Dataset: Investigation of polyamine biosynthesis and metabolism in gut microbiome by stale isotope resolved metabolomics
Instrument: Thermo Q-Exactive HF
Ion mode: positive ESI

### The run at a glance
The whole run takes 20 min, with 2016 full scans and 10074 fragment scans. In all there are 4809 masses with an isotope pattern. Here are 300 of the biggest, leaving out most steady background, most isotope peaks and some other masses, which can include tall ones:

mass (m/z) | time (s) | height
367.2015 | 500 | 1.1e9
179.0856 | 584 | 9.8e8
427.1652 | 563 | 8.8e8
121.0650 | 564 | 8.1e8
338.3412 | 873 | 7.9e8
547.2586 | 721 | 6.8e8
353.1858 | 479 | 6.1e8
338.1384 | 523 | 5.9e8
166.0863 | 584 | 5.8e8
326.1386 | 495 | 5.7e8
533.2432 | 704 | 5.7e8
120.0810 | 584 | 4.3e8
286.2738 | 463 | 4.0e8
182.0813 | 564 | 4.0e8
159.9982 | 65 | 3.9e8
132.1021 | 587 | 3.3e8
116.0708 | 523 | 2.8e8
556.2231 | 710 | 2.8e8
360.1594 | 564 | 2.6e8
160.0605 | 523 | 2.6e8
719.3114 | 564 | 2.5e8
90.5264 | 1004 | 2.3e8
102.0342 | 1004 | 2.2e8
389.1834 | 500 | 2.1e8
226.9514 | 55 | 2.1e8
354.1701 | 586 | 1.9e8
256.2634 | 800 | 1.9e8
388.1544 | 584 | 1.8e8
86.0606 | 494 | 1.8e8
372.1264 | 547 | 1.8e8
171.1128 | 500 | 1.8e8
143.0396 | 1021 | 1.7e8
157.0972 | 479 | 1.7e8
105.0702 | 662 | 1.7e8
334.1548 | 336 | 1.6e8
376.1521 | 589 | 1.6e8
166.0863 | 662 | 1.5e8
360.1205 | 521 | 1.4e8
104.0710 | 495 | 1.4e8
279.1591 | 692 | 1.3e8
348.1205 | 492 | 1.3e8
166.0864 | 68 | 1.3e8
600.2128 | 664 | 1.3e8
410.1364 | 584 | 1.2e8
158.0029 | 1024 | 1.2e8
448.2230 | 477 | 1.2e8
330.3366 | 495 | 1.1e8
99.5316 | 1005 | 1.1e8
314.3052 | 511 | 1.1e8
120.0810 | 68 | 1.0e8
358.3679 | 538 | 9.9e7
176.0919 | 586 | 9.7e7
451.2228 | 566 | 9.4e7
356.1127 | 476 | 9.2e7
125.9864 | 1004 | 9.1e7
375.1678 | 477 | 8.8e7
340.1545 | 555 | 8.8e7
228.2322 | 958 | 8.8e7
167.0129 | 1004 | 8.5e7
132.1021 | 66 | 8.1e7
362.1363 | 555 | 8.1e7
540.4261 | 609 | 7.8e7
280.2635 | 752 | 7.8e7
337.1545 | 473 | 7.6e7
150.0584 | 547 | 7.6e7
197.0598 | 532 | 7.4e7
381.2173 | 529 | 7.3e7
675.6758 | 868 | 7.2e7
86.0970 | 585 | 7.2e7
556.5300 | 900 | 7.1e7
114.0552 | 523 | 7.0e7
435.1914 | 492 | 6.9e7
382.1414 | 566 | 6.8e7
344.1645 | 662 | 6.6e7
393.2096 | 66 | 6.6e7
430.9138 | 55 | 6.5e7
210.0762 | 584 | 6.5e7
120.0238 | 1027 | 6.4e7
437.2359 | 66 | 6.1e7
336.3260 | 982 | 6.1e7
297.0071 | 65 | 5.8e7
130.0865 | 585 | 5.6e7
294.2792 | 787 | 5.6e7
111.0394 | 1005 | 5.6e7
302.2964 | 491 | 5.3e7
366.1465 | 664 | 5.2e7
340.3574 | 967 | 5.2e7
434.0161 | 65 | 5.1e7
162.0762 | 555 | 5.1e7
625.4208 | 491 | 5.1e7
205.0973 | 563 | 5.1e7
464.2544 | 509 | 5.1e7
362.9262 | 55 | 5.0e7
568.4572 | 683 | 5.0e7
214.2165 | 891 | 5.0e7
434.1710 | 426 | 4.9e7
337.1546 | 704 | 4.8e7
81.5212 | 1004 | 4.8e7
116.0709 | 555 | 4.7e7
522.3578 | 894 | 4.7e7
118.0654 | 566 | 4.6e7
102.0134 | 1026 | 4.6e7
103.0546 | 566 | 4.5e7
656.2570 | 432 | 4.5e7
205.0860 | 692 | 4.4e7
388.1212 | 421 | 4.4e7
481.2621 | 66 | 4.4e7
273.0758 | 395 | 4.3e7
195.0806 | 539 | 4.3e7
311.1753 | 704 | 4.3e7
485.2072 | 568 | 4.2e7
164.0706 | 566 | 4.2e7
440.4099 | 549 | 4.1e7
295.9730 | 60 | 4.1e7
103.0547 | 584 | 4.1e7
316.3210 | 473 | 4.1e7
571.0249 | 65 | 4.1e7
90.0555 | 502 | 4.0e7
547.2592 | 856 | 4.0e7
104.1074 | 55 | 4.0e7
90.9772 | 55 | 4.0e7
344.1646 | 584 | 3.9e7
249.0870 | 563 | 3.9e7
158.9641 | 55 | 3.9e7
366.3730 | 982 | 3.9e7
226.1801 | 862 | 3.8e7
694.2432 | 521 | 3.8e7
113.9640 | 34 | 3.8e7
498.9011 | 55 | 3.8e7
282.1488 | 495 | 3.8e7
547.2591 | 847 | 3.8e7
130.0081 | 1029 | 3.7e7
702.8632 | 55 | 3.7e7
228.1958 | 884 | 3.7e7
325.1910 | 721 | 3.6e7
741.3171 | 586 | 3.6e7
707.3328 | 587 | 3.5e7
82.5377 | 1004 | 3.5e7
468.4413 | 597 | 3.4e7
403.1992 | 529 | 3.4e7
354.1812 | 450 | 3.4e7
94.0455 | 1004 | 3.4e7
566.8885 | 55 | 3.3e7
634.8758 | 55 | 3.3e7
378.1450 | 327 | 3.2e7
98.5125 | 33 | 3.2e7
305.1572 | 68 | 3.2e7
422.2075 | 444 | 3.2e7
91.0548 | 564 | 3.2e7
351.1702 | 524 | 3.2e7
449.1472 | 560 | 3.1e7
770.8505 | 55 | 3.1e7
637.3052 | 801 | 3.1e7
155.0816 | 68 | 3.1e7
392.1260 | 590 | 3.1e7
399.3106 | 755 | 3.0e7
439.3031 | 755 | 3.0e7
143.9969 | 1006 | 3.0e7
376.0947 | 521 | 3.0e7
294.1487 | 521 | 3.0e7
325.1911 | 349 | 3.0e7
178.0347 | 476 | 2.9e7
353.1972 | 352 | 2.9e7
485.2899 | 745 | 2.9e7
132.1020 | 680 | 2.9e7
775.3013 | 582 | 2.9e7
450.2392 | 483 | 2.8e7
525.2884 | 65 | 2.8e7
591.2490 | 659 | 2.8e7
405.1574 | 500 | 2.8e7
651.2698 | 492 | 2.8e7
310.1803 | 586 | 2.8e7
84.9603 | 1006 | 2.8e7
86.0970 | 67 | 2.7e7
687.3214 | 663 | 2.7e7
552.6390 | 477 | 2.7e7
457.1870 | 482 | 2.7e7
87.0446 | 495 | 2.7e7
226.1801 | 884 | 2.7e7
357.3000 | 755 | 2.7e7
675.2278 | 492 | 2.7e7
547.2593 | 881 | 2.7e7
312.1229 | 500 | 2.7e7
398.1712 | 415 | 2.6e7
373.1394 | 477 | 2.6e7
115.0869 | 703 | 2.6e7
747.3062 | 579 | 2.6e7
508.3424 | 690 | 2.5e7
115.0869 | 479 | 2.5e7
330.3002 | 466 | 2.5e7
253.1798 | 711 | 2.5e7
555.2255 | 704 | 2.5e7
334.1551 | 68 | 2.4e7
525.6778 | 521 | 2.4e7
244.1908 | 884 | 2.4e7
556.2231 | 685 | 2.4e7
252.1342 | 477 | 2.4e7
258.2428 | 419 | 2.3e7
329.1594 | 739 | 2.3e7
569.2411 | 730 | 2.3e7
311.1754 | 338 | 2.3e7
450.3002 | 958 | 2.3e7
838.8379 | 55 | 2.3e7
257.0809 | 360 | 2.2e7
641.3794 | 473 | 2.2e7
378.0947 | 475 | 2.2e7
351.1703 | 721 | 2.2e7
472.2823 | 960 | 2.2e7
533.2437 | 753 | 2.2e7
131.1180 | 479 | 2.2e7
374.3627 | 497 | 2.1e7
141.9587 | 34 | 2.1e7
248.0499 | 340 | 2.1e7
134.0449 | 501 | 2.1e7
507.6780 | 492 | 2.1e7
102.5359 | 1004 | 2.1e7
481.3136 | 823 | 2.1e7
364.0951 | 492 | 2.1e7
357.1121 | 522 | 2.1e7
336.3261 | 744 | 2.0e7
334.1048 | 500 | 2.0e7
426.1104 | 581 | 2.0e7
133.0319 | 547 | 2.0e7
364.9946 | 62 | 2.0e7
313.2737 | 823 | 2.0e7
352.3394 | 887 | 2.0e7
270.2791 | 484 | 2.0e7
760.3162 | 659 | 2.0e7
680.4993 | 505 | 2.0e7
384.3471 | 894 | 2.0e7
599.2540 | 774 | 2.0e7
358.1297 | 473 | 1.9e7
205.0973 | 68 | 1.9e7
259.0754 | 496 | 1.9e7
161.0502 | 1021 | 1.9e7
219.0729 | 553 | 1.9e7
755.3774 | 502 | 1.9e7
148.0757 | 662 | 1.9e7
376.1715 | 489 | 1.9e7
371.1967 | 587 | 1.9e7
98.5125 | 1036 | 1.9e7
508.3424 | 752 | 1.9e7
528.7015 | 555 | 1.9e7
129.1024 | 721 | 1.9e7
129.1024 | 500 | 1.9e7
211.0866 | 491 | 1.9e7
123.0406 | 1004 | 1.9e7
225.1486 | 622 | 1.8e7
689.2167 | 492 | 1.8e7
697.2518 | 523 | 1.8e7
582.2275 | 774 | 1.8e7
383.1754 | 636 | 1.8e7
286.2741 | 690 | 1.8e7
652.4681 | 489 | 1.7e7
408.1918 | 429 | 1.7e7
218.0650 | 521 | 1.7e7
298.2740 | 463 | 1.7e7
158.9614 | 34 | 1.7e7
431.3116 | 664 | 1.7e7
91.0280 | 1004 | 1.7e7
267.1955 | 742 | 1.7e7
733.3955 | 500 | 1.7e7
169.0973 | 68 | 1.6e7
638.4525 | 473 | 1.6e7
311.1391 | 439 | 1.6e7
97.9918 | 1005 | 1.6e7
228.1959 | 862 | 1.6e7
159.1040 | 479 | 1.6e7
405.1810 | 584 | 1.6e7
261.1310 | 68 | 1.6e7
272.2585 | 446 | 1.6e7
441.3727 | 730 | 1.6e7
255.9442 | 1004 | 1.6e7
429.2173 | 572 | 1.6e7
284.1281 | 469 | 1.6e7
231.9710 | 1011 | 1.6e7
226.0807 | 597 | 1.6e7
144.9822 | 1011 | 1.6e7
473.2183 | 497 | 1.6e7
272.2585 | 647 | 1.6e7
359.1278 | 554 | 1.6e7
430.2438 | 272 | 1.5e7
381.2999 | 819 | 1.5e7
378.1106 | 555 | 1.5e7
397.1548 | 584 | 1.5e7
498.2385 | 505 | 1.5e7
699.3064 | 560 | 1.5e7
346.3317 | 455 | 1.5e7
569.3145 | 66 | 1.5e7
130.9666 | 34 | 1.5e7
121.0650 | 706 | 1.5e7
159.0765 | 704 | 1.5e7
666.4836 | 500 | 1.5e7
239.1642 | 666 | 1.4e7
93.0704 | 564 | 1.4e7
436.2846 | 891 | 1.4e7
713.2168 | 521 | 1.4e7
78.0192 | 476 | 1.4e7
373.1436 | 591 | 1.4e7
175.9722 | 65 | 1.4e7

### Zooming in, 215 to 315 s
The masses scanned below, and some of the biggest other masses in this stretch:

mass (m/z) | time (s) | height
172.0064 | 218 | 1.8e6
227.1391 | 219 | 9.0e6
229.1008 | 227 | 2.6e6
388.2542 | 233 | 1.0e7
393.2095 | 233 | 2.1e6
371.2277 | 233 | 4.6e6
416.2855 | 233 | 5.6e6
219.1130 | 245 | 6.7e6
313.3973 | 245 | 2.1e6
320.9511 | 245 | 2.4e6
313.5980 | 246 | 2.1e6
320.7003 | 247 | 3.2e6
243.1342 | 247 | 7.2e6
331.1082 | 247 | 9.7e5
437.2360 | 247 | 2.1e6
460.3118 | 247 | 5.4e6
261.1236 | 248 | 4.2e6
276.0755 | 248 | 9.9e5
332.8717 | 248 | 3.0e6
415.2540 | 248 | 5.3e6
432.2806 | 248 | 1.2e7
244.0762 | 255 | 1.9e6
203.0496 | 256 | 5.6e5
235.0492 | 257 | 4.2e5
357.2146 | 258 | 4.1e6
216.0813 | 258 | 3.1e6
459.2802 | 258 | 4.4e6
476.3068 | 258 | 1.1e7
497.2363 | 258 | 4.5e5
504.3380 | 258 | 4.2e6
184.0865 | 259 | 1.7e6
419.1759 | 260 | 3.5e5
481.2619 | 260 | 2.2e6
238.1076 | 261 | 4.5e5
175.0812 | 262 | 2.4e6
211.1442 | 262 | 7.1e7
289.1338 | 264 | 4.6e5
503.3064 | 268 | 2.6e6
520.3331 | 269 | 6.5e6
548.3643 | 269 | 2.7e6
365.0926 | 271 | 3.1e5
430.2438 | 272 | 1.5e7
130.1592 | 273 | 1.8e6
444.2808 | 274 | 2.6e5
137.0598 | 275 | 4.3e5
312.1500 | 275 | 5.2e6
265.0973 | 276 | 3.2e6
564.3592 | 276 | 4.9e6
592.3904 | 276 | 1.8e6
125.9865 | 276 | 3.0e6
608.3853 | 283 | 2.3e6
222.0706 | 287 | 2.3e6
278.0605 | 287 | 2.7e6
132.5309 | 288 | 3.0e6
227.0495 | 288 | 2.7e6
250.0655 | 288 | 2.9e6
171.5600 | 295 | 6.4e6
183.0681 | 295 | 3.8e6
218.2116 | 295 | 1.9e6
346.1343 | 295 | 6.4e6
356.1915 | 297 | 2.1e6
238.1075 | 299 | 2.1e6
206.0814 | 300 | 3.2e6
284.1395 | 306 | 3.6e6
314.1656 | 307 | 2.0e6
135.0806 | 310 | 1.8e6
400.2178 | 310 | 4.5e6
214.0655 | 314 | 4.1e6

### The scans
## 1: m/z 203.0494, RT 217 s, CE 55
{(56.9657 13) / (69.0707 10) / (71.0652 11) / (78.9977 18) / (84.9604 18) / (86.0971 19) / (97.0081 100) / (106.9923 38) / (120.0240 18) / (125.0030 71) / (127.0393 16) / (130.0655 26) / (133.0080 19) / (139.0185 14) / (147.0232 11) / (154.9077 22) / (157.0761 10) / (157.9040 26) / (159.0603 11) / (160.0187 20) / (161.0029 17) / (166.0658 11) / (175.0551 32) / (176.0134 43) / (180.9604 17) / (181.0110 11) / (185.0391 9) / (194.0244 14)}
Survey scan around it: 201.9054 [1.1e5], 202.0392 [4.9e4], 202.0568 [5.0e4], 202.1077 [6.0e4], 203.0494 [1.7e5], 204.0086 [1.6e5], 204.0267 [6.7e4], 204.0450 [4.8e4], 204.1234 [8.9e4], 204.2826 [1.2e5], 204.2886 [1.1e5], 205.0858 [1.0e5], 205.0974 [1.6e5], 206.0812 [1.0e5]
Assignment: Precursor loses CO to 175.0551, C3H6 to 161.0029, CO2 to 159.0603, C6H6 to 125.0030. Small ions: 130.0655 C9H8N+, 127.0393 C6H7O3+, 69.0707 C5H9+. Commonly read as 130.0655 (indole methylene), though other structures fit.

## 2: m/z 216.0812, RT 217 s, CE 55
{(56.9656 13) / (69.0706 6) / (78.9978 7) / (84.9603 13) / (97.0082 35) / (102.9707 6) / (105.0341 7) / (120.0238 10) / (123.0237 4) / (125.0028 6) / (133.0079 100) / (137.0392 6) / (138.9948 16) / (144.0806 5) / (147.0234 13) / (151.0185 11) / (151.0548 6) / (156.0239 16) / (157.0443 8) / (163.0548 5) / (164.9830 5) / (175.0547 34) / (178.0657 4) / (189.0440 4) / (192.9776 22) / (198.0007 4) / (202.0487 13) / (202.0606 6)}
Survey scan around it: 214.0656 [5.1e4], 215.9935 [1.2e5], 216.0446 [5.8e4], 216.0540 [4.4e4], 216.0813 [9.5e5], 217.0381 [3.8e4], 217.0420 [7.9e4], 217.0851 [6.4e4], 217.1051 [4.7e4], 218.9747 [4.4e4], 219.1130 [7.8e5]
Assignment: Probably not a sample metabolite as such: calcium adduct ion, CaC10H14N3+. Estimated probability 0.57.

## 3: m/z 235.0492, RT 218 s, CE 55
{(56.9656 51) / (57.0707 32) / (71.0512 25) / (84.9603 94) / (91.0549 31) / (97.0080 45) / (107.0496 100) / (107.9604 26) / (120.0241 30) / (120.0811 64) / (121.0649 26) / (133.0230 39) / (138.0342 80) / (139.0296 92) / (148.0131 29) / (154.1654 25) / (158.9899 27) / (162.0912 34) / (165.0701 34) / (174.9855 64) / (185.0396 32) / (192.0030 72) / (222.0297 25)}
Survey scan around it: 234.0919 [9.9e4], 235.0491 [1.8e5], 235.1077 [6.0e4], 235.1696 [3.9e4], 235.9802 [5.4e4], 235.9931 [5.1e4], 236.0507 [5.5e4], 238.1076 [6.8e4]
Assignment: No confident match or formula.

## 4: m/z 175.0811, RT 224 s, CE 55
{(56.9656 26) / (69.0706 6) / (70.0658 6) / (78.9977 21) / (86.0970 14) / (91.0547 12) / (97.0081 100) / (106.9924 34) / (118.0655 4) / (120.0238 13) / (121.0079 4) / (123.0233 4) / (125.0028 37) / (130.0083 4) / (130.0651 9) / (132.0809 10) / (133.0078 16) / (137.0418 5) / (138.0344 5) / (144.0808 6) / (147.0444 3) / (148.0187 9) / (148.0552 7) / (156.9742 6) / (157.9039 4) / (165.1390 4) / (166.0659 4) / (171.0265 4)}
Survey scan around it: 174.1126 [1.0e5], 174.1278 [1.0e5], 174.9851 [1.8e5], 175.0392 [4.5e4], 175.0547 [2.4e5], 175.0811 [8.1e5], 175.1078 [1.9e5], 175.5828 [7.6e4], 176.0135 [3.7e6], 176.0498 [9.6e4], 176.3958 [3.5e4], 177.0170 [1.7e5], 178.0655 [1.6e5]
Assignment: Small ions: 69.0706 C5H9+.

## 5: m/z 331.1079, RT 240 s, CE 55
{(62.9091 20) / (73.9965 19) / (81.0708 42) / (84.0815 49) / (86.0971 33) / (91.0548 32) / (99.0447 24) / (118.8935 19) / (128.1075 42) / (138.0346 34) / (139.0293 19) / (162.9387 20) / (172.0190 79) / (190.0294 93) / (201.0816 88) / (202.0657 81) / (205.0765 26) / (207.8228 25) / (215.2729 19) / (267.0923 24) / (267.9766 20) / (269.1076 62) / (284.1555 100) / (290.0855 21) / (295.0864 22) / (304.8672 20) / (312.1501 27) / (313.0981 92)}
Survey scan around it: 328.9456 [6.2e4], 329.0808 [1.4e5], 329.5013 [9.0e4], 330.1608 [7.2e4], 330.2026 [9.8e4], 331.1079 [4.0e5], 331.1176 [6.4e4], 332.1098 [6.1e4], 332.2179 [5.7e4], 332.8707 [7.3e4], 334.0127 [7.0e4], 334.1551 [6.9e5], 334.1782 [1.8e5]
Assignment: Precursor loses H2O to 313.0981, CH2O2 + H2O to 267.0923, C5H7NO3 to 202.0657. Small ions: 128.1075 C7H14NO+, 99.0447 C5H7O2+, 91.0548 C7H7+, 86.0971 C5H12N+, 84.0815 C5H10N+, 81.0708 C6H9+. Commonly read as 91.0548 (benzyl or tropylium), 86.0971 (leucine or isoleucine immonium), 84.0815 (lysine or pipecolate immonium), though other structures fit.

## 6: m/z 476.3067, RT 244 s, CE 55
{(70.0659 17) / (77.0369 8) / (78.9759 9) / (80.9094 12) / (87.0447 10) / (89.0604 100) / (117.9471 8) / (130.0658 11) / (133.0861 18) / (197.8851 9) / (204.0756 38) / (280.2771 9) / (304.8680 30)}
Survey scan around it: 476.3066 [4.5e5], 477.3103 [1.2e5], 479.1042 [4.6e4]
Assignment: Likely decaethylene glycol, OCCOCCOCCOCCOCCOCCOCCOCCOCCOCCO (C20H42O11, [M+NH4]+). Estimated probability 0.78.
Assigned peaks:
- 87.0447 C4H7O2+
- 89.0604 C4H9O2+ (*CCOCCO)
- 133.0861 C6H13O3+ (*CCOCCOCCO)
Ranked candidates for C20H42O11 [M+NH4]+:
- decaethylene glycol, OCCOCCOCCOCCOCCOCCOCCOCCOCCOCCO, p=0.78
- something else, p=0.22

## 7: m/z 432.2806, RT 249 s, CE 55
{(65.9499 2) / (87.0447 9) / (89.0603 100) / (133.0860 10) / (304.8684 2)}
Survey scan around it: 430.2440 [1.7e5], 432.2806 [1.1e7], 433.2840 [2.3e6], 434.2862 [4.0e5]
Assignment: Likely Nonaethylene glycol, OCCOCCOCCOCCOCCOCCOCCOCCOCCO (C18H38O10, [M+NH4]+). Estimated probability 0.83. Likely class: Organooxygen compounds.
Assigned peaks:
- 87.0447 C4H7O2+
- 89.0603 C4H9O2+ (*CCOCCO)
- 133.0860 C6H13O3+ (*CCOCCOCCO)
Ranked candidates for C18H38O10 [M+NH4]+:
- Nonaethylene glycol, OCCOCCOCCOCCOCCOCCOCCOCCOCCO, p=0.83
- something else, p=0.17

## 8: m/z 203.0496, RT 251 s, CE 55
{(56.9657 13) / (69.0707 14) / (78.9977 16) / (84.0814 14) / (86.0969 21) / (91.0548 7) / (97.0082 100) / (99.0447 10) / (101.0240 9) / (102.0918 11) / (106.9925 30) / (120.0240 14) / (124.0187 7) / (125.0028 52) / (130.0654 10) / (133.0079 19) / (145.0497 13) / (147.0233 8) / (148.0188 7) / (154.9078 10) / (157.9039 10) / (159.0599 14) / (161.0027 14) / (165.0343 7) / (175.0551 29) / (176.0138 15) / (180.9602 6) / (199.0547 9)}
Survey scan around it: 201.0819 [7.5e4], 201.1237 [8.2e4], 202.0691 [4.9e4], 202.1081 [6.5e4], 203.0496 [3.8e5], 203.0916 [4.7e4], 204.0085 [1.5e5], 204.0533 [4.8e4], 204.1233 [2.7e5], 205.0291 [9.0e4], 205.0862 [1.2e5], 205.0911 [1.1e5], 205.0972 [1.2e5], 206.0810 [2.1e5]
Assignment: Precursor loses CO to 175.0551, C3H6 to 161.0027, CO2 to 159.0599, C6H6 to 125.0028. Small ions: 130.0654 C9H8N+, 101.0240 C4H5O3+, 99.0447 C5H7O2+, 84.0814 C5H10N+, 69.0707 C5H9+.

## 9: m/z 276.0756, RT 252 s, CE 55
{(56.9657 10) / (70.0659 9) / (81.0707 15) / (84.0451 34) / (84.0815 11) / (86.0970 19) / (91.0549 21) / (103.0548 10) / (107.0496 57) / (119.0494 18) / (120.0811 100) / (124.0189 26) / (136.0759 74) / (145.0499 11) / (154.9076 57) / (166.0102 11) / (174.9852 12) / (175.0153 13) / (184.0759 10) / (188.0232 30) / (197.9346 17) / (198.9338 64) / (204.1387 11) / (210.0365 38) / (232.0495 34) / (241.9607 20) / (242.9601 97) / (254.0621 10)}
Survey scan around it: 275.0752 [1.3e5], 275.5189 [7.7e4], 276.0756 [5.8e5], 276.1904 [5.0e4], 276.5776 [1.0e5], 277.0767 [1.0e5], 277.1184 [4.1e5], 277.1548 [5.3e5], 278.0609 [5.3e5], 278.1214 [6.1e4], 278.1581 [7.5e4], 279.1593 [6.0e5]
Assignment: Small ions: 136.0759 C8H10NO+, 120.0811 C8H10N+, 119.0494 C8H7O+, 107.0496 C7H7O+, 103.0548 C8H7+, 91.0549 C7H7+, 86.0970 C5H12N+, 84.0815 C5H10N+, 84.0451 C4H6NO+, 81.0707 C6H9+, 70.0659 C4H8N+. Commonly read as 136.0759 (tyrosine immonium), 120.0811 (phenylalanine immonium), 91.0549 (benzyl or tropylium), though other structures fit.

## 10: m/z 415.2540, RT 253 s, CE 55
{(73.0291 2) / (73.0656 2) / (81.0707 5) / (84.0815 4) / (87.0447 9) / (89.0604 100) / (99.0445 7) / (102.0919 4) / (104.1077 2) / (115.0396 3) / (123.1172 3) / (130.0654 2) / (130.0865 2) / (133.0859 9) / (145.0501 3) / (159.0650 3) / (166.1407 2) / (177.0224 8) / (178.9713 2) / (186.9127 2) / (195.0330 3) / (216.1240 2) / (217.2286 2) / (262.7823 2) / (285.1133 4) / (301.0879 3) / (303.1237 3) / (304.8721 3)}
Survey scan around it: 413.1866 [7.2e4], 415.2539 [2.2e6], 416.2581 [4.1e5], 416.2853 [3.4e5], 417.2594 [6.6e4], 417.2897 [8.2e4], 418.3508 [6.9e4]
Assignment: Appears at about the same time as scan 7, and together they fit one molecule, C18H38O10, as [M+NH4]+ there and [M+H]+ here. Tentatively Nonaethylene glycol, OCCOCCOCCOCCOCCOCCOCCOCCOCCO or a related isomer (C18H38O10, [M+H]+). Estimated probability 0.68.
Assigned peaks:
- 81.0707 C6H9+
- 87.0447 C4H7O2+
- 89.0604 C4H9O2+
- 99.0445 C5H7O2+
- 133.0859 C6H13O3+
Ranked candidates for C18H38O10 [M+H]+:
- Nonaethylene glycol, OCCOCCOCCOCCOCCOCCOCCOCCOCCO, p=0.45
- something else, p=0.55

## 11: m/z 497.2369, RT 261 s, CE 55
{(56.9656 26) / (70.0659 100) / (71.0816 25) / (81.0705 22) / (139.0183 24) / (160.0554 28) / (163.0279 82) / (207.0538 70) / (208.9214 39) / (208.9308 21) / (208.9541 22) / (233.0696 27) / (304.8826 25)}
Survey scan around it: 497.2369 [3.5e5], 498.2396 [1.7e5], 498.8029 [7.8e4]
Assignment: This mass peaks at the same time as that of scan 6, and the two masses fit one molecule, C20H42O11, as [M+NH4]+ there and [M+K]+ here. Going by this scan only: Small ions: 81.0705 C6H9+, 70.0659 C4H8N+. Commonly read as 70.0659 (proline immonium), though other structures fit.

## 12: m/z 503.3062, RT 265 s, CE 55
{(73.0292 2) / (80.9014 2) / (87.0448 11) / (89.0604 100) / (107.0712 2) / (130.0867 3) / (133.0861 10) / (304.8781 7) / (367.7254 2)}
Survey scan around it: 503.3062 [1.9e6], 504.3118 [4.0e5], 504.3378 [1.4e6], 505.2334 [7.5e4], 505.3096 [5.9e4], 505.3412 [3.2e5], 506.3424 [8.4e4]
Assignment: Likely undecaethylene glycol, OCCOCCOCCOCCOCCOCCOCCOCCOCCOCCOCCO (C22H46O12, [M+H]+). Estimated probability 0.83. Likely class: Organooxygen compounds.
Assigned peaks:
- 87.0448 C4H7O2+
- 89.0604 C4H9O2+ (*CCOCCO)
- 133.0861 C6H13O3+ (*CCOCCOCCO)
Ranked candidates for C22H46O12 [M+H]+:
- undecaethylene glycol, OCCOCCOCCOCCOCCOCCOCCOCCOCCOCCOCCO, p=0.83
- something else, p=0.17

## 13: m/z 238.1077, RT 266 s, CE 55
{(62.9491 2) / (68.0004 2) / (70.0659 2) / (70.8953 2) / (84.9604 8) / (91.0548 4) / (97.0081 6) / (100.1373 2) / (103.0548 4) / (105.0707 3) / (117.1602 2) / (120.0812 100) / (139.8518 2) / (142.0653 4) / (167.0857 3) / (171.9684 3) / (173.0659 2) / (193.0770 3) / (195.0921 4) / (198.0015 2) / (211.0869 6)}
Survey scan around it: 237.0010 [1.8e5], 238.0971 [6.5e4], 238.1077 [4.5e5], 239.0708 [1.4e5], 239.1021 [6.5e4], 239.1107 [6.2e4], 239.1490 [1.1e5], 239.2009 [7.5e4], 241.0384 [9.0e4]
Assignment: Best ion formula, uncertain: C12H16NO4+. The call may need more than this one scan. Estimated probability 0.83.
Assigned peaks:
- 91.0548 C7H7+ loss of C5H9NO4
- 120.0812 C8H10N+ loss of C4H6O4

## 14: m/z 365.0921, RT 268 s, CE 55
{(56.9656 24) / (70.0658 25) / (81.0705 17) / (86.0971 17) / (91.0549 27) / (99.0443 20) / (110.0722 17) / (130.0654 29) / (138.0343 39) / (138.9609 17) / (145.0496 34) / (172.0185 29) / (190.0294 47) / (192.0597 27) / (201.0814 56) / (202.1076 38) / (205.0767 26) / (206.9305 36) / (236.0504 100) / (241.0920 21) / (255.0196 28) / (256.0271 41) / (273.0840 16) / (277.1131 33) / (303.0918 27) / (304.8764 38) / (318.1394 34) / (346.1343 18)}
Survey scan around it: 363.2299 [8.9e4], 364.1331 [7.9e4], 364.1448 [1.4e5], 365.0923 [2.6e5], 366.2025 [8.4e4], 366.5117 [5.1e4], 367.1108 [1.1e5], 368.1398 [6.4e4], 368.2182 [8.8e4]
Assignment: Precursor loses C5H7NO3 to 236.0504. Small ions: 130.0654 C9H8N+, 110.0722 C5H8N3+, 99.0443 C5H7O2+, 91.0549 C7H7+, 86.0971 C5H12N+, 81.0705 C6H9+, 70.0658 C4H8N+. Commonly read as 130.0654 (indole methylene), 110.0722 (histidine immonium), 91.0549 (benzyl or tropylium), though other structures fit.

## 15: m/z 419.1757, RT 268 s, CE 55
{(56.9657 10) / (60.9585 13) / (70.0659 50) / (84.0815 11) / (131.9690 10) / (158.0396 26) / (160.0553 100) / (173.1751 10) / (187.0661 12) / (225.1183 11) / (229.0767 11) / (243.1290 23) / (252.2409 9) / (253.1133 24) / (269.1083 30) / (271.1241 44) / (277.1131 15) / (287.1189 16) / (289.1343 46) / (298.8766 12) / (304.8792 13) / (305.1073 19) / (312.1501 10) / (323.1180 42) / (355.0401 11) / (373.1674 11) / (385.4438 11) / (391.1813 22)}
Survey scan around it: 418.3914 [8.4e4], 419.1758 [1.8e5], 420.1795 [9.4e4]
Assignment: Small ions: 84.0815 C5H10N+, 70.0659 C4H8N+. Commonly read as 70.0659 (proline immonium), though other structures fit.

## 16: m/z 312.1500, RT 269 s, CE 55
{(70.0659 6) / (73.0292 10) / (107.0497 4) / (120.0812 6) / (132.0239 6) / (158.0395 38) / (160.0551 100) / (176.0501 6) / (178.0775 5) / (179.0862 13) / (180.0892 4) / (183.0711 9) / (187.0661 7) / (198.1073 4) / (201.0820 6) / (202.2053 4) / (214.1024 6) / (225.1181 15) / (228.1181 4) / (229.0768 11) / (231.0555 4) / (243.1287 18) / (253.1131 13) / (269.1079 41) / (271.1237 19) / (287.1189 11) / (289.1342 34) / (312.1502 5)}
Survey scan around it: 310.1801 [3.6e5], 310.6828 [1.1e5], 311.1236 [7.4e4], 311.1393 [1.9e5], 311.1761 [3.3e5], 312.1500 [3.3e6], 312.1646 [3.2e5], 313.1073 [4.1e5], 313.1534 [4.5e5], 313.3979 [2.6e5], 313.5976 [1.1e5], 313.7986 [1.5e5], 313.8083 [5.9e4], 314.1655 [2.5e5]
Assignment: Small ions: 120.0812 C8H10N+, 73.0292 C3H5O2+, 70.0659 C4H8N+.

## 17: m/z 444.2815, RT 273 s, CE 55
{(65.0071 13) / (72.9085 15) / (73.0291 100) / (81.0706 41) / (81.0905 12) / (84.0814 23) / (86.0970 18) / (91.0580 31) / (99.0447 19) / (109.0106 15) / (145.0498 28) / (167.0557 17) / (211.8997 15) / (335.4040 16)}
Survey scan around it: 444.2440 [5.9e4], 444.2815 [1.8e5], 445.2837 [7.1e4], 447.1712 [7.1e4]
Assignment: Small ions: 99.0447 C5H7O2+, 86.0970 C5H12N+, 84.0814 C5H10N+, 81.0706 C6H9+, 73.0291 C3H5O2+. Commonly read as 86.0970 (leucine or isoleucine immonium), 84.0814 (lysine or pipecolate immonium), though other structures fit.

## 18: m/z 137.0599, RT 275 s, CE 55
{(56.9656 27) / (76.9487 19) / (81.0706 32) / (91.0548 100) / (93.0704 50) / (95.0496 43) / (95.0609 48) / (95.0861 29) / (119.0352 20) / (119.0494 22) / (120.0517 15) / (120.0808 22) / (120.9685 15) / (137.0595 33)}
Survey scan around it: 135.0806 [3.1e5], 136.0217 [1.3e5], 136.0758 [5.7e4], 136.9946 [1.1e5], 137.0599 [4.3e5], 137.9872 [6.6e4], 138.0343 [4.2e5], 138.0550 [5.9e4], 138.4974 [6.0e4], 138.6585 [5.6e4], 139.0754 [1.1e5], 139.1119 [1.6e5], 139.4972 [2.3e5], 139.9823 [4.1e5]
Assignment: Precursor loses H2O to 119.0494, C2H2O to 95.0496, CO2 to 93.0704, CH2O2 to 91.0548. Small ions: 119.0494 C8H7O+, 95.0609 C5H7N2+, 95.0496 C6H7O+, 93.0704 C7H9+, 91.0548 C7H7+, 81.0706 C6H9+. Commonly read as 91.0548 (benzyl or tropylium), though other structures fit.

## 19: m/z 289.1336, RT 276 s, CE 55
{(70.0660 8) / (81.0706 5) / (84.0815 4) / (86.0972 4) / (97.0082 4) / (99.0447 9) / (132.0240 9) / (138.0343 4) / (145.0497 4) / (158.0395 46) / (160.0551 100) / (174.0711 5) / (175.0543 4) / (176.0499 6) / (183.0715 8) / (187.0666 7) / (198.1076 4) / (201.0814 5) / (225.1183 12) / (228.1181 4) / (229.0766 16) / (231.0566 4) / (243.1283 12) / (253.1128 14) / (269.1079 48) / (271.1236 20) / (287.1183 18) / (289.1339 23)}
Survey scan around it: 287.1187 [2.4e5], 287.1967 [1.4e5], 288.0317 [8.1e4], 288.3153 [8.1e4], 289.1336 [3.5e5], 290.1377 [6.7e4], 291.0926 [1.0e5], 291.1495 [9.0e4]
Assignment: Precursor loses H2O to 271.1236, 2 H2O to 253.1128, CH2O2 to 243.1283, CH2O2 + H2O to 225.1183. Small ions: 99.0447 C5H7O2+.

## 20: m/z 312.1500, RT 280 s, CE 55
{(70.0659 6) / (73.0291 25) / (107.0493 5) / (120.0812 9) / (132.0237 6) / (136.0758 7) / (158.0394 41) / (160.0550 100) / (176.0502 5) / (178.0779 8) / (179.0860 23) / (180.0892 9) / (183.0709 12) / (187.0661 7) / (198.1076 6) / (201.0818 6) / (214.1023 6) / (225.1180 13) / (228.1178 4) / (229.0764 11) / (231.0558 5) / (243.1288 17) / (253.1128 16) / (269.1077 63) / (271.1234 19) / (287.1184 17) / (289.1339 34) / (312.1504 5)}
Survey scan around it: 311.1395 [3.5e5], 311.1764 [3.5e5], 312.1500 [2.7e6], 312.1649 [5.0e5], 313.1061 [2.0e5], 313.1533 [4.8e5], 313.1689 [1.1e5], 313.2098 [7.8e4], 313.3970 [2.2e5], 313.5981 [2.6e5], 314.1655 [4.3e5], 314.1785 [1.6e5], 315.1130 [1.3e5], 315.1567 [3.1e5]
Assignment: Small ions: 120.0812 C8H10N+, 73.0291 C3H5O2+, 70.0659 C4H8N+.

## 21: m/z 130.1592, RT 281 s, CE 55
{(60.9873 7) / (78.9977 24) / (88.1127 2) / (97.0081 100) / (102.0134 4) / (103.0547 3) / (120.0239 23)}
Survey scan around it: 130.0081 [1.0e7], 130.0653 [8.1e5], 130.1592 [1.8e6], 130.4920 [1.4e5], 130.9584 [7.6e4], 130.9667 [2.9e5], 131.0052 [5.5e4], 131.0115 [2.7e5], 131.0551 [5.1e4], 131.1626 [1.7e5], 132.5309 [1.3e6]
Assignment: Best ion formula, uncertain: C8H20N+. Some main peaks are unassigned, so the spectrum may be mixed. The spectrum may be mixed.

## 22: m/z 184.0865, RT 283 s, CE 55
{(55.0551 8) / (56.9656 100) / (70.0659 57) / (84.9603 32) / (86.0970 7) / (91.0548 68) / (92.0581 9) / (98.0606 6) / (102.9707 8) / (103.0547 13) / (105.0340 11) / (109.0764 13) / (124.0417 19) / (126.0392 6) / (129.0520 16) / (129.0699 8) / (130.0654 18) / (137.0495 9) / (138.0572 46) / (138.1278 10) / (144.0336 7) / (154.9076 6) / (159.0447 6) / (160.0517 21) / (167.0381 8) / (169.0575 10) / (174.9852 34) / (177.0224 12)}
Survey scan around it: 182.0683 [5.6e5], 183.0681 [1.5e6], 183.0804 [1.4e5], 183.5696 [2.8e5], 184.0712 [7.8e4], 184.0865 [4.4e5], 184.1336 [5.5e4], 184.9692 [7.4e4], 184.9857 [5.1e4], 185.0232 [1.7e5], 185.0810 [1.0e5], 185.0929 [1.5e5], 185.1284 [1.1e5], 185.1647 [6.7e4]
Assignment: Small ions: 130.0654 C9H8N+, 109.0764 C6H9N2+, 103.0547 C8H7+, 91.0548 C7H7+. Commonly read as 130.0654 (indole methylene), 91.0548 (benzyl or tropylium), though other structures fit.

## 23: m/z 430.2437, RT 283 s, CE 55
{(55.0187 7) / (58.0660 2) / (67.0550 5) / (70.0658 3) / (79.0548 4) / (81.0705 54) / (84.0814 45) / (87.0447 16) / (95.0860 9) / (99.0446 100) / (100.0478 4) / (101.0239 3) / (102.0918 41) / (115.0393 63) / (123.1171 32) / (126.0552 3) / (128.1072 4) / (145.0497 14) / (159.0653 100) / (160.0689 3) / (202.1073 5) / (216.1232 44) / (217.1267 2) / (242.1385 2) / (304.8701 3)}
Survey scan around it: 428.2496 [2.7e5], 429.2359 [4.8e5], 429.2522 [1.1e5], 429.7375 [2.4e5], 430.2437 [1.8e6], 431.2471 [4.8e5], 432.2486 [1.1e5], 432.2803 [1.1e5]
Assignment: Tentatively COC(=O)CCC(=O)OCCN1C(C)(C)CC(OC(=O)CCC(=O)OC)CC1(C)C or a related isomer (C21H35NO8, [M+H]+). Estimated probability 0.52.
Assigned peaks:
- 55.0187 C3H3O+
- 67.0550 C5H7+
- 81.0705 C6H9+
- 84.0814 C5H10N+
- 87.0447 C4H7O2+
- 95.0860 C7H11+
- 99.0446 C5H7O2+
- 102.0918 C5H12NO+
- 115.0393 C5H7O3+
- 123.1171 C9H15+
- 145.0497 C6H9O4+
- 159.0653 C7H11O4+
- 216.1232 C10H18NO4+
Ranked candidates for C21H35NO8 [M+H]+:
- COC(=O)CCC(=O)OCCN1C(C)(C)CC(OC(=O)CCC(=O)OC)CC1(C)C, p=0.47
- something else, p=0.53

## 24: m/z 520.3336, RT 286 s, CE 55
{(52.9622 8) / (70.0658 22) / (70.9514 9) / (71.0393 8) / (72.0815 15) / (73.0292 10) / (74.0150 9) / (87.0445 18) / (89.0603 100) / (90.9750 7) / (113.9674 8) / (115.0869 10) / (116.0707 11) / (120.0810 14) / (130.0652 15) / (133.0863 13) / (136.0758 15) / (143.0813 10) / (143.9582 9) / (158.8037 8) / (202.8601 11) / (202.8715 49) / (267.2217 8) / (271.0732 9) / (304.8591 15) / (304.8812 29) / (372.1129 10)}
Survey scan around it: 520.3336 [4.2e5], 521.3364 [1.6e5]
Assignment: This mass peaks at the same time as that of scan 12, and together they fit one molecule, C22H46O12, as [M+H]+ there and [M+NH4]+ here. So this ion is probably C22H50NO12+.
Assigned peaks:
- 73.0292 C3H5O2+
- 87.0445 C4H7O2+
- 89.0603 C4H9O2+
- 133.0863 C6H13O3+

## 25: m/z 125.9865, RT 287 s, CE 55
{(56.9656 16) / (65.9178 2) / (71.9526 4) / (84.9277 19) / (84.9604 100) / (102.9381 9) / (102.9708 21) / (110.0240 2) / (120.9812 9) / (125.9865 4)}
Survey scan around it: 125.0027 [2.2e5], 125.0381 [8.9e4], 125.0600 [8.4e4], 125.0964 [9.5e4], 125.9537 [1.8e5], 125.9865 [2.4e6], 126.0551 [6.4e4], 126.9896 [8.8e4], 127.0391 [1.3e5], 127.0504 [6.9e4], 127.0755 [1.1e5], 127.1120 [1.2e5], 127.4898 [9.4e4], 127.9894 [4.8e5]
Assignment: Probably not a sample metabolite as such: calcium adduct ion, CaC3H4NO2+. Estimated probability 0.65.

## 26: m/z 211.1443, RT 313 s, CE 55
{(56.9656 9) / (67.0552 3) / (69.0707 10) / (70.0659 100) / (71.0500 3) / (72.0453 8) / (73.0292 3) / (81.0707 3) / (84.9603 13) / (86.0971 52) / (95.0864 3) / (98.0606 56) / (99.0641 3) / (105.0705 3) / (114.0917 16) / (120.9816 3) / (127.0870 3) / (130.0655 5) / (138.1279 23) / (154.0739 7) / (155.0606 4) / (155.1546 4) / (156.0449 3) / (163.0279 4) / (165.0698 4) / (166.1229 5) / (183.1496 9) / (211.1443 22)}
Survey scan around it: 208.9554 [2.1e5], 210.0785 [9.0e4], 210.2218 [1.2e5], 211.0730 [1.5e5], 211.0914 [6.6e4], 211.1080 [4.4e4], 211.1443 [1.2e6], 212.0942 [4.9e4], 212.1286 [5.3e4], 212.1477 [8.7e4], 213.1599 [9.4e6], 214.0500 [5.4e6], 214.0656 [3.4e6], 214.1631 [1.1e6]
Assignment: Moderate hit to Cyclo(proline-leucine), CC(C)CC1NC(=O)C2CCCN2C1=O; C11H18N2O2 as [M+H]+. The formula is firmer than the structure.
Assigned peaks:
- 70.0659 C4H8N+ loss of C7H11NO2
- 72.0453 C3H6NO+ loss of C8H13NO
- 86.0971 C5H12N+ loss of C6H7NO2
- 98.0606 C5H8NO+ loss of C6H11NO
- 114.0917 C6H12NO+ loss of C5H7NO
- 127.0870 C6H11N2O+ loss of C5H8O
- 138.1279 C9H16N+ loss of C2H3NO2
- 155.1546 C9H19N2+ loss of C2O2
- 183.1496 C10H19N2O+ loss of CO
- 211.1443 C11H19N2O2+ (precursor)

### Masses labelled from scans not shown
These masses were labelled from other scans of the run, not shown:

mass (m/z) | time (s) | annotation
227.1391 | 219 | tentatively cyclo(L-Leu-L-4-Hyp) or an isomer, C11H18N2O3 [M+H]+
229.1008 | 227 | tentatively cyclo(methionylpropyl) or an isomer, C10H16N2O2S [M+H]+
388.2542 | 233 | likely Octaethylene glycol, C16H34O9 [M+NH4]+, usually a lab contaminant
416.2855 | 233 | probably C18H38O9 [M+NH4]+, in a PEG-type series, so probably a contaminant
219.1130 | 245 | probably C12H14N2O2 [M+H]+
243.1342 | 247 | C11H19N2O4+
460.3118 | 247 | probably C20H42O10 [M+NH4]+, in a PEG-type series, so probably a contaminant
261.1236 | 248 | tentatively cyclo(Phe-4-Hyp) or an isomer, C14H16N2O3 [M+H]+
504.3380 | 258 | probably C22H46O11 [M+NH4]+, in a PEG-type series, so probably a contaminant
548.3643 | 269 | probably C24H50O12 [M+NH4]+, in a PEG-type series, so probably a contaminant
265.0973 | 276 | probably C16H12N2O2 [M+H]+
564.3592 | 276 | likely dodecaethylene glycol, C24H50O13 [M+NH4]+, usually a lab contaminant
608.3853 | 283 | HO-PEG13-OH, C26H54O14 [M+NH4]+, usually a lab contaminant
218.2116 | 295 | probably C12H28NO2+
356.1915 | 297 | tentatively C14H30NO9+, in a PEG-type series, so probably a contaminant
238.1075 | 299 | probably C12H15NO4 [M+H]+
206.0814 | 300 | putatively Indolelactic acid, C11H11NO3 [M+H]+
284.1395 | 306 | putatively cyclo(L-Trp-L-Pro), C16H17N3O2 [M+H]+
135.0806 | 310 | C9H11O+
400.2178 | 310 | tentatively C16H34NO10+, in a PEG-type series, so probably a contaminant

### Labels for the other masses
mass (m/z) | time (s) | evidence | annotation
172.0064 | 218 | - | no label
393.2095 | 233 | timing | probably [M+Na]+ of the molecule that gives 388.2542 (likely Octaethylene glycol), usually a lab contaminant
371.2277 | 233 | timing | probably [M+H]+ of the molecule that gives 388.2542 (likely Octaethylene glycol), usually a lab contaminant
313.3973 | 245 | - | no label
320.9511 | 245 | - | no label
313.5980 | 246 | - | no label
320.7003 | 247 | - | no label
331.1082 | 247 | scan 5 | no label
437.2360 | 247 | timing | probably [M+Na]+ of the molecule that gives 432.2806 (likely Nonaethylene glycol), usually a lab contaminant
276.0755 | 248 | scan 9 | no label
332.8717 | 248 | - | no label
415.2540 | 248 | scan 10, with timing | probably [M+H]+ of the molecule that gives 432.2806 (likely Nonaethylene glycol), usually a lab contaminant
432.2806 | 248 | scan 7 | likely Nonaethylene glycol, C18H38O10 [M+NH4]+, usually a lab contaminant
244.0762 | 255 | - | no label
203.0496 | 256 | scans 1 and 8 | no label
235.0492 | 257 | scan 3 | no label
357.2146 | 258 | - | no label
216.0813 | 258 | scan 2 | probably a calcium adduct ion
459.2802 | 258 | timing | probably [M+H]+ of the molecule that gives 476.3068 (likely decaethylene glycol), usually a lab contaminant
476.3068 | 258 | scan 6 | likely decaethylene glycol, C20H42O11 [M+NH4]+, usually a lab contaminant
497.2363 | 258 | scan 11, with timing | probably [M+K]+ of the molecule that gives 476.3068 (likely decaethylene glycol), usually a lab contaminant
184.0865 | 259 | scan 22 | no label
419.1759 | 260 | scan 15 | no label
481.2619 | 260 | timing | probably [M+Na]+ of the molecule that gives 476.3068 (likely decaethylene glycol), usually a lab contaminant
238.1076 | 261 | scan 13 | tentatively C12H16NO4+
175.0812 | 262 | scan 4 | no label
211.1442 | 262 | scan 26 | tentatively Cyclo(proline-leucine) or an isomer, C11H18N2O2 [M+H]+
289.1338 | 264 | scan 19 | no label
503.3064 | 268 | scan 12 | likely undecaethylene glycol, C22H46O12 [M+H]+, usually a lab contaminant
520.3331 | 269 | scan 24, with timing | probably [M+NH4]+ of the molecule that gives 503.3064 (likely undecaethylene glycol), usually a lab contaminant
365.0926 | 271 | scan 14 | no label
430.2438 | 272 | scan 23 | tentatively COC(=O)CCC(=O)OCCN1C(C)(C)CC(OC(=O)CCC(=O)OC)CC1(C)C or an isomer, C21H35NO8 [M+H]+, usually a lab contaminant
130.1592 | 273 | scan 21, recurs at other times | tentatively C8H20N+ (the spectrum may be mixed) (perhaps background, or a peak's tail)
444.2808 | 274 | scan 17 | no label
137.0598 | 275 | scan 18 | no label
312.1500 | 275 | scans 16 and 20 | no label
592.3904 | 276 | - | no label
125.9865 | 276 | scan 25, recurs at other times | probably a calcium adduct ion (perhaps background, or a peak's tail)
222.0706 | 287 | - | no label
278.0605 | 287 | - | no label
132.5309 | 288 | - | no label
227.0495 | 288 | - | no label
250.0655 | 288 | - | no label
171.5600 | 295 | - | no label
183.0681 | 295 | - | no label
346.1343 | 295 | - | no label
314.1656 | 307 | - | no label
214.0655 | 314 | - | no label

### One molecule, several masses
- At 233 s, 3 masses probably come from one molecule, likely Octaethylene glycol (C16H34O9), usually a lab contaminant: 388.2542 [M+NH4]+, 371.2277 [M+H]+ and 393.2095 [M+Na]+.
- At 248 s, 3 masses probably come from one molecule, likely Nonaethylene glycol (C18H38O10), usually a lab contaminant: 432.2806 [M+NH4]+, 415.2540 [M+H]+ and 437.2360 [M+Na]+.
- At 258 s, 4 masses probably come from one molecule, likely decaethylene glycol (C20H42O11), usually a lab contaminant: 476.3068 [M+NH4]+, 459.2802 [M+H]+, 481.2619 [M+Na]+ and 497.2363 [M+K]+.
- At 268 s, 2 masses probably come from one molecule, likely undecaethylene glycol (C22H46O12), usually a lab contaminant: 503.3064 [M+H]+ and 520.3331 [M+NH4]+.